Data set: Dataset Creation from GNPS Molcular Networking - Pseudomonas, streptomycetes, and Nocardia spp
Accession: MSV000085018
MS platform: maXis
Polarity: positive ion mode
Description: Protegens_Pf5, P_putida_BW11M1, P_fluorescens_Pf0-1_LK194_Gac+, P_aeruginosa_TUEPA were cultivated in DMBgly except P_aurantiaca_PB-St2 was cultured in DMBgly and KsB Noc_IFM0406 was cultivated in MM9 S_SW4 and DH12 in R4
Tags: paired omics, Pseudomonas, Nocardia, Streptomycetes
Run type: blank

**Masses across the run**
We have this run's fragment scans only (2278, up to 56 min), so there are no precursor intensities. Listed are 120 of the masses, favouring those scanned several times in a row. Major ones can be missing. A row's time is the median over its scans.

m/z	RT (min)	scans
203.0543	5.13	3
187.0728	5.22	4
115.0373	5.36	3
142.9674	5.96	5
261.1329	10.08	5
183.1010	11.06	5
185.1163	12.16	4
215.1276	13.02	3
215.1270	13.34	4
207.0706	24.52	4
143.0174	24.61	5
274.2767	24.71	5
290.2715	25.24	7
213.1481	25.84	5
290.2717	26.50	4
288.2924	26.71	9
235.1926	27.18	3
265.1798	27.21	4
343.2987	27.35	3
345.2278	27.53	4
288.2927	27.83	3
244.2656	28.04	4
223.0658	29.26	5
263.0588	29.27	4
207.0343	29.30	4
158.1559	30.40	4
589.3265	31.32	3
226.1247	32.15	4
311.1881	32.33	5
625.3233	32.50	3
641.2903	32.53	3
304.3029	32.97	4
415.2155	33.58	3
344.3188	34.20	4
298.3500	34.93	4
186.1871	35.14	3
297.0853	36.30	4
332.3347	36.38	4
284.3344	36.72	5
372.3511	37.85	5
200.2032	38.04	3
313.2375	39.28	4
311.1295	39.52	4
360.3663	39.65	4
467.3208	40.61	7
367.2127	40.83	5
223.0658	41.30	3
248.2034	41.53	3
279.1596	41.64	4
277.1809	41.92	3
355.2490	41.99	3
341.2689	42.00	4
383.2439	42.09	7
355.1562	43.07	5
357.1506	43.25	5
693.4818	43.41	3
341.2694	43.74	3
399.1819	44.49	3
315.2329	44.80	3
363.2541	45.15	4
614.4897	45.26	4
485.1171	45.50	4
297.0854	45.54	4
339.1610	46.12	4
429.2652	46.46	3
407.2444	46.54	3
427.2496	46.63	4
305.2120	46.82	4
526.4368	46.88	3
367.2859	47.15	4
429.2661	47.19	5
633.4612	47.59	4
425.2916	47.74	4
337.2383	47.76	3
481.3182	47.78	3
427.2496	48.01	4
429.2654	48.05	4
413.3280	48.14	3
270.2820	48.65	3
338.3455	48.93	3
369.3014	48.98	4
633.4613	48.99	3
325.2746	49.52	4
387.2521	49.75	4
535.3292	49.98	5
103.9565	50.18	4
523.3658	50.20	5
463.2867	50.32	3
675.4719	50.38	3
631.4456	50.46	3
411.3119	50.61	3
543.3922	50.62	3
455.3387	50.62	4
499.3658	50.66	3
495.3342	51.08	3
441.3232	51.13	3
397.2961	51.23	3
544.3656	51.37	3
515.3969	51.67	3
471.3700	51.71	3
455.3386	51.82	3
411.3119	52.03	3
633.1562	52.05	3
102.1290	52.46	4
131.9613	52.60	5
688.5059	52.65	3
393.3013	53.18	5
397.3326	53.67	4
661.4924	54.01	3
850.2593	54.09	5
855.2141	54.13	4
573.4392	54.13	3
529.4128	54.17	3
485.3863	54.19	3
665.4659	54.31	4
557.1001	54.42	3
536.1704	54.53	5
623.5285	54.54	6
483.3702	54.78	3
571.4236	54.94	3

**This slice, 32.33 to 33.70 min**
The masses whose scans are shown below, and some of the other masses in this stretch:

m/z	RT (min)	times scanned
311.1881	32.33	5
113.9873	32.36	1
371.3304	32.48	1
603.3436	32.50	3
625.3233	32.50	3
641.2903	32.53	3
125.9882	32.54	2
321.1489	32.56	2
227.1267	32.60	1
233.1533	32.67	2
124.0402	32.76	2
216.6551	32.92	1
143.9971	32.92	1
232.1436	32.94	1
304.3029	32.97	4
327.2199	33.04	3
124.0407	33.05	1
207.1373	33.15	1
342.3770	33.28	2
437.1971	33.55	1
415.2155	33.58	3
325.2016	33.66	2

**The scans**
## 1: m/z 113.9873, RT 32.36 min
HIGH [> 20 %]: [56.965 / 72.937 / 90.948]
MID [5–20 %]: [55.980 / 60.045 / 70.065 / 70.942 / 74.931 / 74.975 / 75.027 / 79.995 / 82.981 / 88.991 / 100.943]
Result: Reads as inorganic or metal-containing ion. Estimated probability 0.80.

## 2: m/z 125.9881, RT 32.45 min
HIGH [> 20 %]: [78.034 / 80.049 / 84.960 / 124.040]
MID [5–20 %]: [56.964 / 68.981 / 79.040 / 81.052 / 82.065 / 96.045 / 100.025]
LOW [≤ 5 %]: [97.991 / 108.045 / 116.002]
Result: Unassigned.

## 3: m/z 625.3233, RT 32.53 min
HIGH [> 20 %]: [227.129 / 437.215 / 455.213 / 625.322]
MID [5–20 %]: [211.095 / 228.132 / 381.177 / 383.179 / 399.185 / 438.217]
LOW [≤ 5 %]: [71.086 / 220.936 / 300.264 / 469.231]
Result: Best ion formula, uncertain: C30H50NaO12+.
Peaks: 71.086: C5H11+ | 211.095: C9H16NaO4+ | 227.129: C12H19O4+ | 381.177: C16H29O10+ | 399.185: C16H31O11+ | 469.231: C20H37O12+ | 625.322: C30H50NaO12+ (precursor)

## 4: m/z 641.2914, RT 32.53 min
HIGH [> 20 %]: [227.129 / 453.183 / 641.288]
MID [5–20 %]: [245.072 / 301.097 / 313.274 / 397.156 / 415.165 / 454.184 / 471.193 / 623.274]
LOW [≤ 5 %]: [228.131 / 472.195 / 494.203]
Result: Best ion formula, uncertain: C30H50KO12+. This ion alone may not settle the call. Much of the strong signal is not assigned to this ion.

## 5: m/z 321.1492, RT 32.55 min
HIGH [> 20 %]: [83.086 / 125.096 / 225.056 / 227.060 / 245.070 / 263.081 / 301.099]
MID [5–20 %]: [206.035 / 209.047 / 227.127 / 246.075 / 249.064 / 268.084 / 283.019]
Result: Low-mass fragments fit 83.086 C6H11+.

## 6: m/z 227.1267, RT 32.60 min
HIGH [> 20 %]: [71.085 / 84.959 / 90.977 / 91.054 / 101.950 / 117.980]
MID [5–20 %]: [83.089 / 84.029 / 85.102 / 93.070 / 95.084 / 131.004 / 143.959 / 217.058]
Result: Losses from the precursor: C5H8O4 to 95.084. Low-mass fragments fit 93.070 C7H9+, 91.054 C7H7+, 85.102 C6H13+, 71.085 C5H11+.

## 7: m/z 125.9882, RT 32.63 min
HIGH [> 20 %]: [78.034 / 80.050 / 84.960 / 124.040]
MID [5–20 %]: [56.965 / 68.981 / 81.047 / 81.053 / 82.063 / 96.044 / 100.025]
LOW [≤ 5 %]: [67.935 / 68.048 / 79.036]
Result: No confident match or formula.

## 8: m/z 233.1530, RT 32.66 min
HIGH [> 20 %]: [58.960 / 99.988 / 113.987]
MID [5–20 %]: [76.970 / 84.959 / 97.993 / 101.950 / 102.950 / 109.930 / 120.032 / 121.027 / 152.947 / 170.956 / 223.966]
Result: Best ion formula, uncertain: C15H21O2+. Much of the strong signal is not assigned to this ion.

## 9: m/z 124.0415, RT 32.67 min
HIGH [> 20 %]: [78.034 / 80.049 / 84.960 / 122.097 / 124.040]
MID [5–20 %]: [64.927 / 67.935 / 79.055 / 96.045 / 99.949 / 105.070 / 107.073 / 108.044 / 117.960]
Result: C6H6NO2+; most likely C6H5NO2 as [M+H]+. No structure assigned.

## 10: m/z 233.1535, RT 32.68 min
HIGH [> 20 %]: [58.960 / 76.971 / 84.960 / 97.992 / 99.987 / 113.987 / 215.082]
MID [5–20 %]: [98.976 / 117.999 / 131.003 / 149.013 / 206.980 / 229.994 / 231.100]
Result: No confident match or formula.

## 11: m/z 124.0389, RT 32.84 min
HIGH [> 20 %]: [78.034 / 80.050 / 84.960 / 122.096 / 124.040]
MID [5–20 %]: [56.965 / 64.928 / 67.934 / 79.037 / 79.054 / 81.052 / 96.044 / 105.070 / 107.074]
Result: The ion is C6H6NO2+. A better scan would help confirm this.

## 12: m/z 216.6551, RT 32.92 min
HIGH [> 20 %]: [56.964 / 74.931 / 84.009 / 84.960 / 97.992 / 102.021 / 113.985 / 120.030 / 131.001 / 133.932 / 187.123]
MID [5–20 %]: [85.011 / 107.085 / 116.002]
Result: No annotation.

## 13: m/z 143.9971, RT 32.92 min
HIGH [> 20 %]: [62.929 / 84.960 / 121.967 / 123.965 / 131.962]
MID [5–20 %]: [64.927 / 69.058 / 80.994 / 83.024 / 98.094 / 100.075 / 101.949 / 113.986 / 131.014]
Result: Losses from the precursor: C3H6 to 101.949. Low-mass fragments fit 83.024 C3H3N2O+.

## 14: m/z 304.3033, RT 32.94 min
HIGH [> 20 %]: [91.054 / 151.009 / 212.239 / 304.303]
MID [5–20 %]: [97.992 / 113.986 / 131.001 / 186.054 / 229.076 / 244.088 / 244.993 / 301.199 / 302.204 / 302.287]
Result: Low-mass fragments fit 91.054 C7H7+.

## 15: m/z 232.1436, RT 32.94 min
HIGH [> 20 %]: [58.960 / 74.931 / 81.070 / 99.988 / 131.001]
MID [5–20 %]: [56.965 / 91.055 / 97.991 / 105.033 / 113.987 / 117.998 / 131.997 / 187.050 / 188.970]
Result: Low-mass fragments fit 91.055 C7H7+, 81.070 C6H9+.

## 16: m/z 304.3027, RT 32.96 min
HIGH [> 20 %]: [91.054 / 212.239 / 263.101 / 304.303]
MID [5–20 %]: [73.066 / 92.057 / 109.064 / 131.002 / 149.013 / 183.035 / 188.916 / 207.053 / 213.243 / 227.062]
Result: Low-mass fragments fit 91.054 C7H7+, 73.066 C4H9O+.

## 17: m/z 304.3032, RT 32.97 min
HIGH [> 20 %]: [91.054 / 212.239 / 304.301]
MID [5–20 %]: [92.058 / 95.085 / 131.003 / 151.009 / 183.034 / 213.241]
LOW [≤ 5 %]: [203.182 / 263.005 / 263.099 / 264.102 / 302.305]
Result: Low-mass fragments fit 95.085 C7H11+, 91.054 C7H7+.

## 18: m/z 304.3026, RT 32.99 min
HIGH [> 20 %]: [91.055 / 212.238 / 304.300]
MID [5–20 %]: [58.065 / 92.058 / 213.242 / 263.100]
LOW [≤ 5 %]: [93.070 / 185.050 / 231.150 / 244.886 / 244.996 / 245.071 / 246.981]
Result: Low-mass fragments fit 91.055 C7H7+, 58.065 C3H8N+.

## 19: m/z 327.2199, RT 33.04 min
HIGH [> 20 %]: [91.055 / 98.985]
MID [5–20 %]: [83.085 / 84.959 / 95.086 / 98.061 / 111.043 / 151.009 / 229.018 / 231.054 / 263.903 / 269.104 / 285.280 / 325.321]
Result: Low-mass fragments fit 98.061 C5H8NO+, 95.086 C7H11+, 91.055 C7H7+, 83.085 C6H11+.

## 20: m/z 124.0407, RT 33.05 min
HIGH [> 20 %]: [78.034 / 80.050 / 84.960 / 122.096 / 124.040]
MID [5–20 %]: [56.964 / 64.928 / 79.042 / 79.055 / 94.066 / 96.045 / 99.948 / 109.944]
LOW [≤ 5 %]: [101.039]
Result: C6H6NO2+; most likely C6H5NO2 as [M+H]+. No structure assigned. Estimated probability 0.89.
Peaks: 78.034: C5H4N+ (loss of CH2O2) | 80.050: C5H6N+ (loss of CO2) | 96.045: C5H6NO+ (loss of CO) | 124.040: C6H6NO2+ (precursor)

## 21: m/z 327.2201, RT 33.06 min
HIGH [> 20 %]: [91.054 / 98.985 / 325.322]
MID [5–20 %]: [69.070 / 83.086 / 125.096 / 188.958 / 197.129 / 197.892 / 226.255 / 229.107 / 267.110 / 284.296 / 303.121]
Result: Low-mass fragments fit 91.054 C7H7+, 83.086 C6H11+, 69.070 C5H9+.

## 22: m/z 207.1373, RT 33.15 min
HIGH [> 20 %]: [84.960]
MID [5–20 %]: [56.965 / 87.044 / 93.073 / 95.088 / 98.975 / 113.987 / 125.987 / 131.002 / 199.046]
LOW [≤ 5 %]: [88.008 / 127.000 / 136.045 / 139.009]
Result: Best ion formula, uncertain: C13H19O2+. The call may need more than this one scan. Much of the strong signal is not assigned to this ion.

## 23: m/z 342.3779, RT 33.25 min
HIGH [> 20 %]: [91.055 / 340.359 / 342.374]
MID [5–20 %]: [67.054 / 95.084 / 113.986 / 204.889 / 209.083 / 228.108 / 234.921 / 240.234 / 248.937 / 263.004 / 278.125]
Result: Low-mass fragments fit 91.055 C7H7+, 67.054 C5H7+.

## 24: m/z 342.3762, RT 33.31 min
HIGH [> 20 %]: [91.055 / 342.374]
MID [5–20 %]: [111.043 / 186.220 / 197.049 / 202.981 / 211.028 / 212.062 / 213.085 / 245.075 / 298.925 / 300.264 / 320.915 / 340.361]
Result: Low-mass fragments fit 91.055 C7H7+.

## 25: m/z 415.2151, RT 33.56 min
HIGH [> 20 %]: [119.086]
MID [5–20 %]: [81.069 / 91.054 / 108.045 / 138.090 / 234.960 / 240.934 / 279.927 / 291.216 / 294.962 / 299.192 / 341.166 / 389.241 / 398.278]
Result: Low-mass fragments fit 119.086 C9H11+, 91.054 C7H7+.

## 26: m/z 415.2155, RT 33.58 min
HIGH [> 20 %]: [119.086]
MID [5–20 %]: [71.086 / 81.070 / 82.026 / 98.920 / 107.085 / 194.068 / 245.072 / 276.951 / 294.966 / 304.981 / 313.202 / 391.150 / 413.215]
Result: Low-mass fragments fit 119.086 C9H11+, 107.085 C8H11+, 81.070 C6H9+, 71.086 C5H11+.

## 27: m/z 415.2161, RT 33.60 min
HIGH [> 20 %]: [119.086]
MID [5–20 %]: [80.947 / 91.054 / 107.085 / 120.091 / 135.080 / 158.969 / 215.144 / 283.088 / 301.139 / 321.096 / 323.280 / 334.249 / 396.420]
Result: Low-mass fragments fit 119.086 C9H11+, 107.085 C8H11+, 91.054 C7H7+. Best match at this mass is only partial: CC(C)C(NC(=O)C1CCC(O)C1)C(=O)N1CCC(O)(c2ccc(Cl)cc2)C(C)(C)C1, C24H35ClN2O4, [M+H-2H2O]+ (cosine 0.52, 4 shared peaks).

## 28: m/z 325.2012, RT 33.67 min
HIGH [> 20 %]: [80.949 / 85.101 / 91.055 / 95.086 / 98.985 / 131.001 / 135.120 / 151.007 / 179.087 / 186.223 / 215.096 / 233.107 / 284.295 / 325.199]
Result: Low-mass fragments fit 95.086 C7H11+, 91.055 C7H7+, 85.101 C6H13+.

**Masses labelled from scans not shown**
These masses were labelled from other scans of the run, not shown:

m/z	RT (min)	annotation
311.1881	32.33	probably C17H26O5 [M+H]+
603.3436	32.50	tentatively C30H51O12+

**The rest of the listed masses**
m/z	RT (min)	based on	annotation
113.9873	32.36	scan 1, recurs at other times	probably an inorganic or metal-containing ion (perhaps background, or a peak's tail)
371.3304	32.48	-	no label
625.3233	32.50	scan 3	tentatively C30H50NaO12+
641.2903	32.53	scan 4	tentatively C30H50KO12+ (the spectrum may be mixed)
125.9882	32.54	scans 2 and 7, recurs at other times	no label (perhaps background, or a peak's tail)
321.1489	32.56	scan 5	no label
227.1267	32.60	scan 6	no label
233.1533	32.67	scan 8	tentatively C15H21O2+ (the spectrum may be mixed)
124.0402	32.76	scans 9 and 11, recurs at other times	probably C6H5NO2 [M+H]+ (perhaps background, or a peak's tail)
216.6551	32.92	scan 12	no label
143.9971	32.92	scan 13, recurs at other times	no label (perhaps background, or a peak's tail)
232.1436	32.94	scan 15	no label
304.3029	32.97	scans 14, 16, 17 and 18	no label
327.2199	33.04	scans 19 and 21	no label
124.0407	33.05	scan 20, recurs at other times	probably C6H5NO2 [M+H]+ (perhaps background, or a peak's tail)
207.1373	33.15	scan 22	tentatively C13H19O2+ (the spectrum may be mixed)
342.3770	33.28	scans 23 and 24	no label
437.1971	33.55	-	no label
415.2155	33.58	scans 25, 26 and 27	no label
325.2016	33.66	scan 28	no label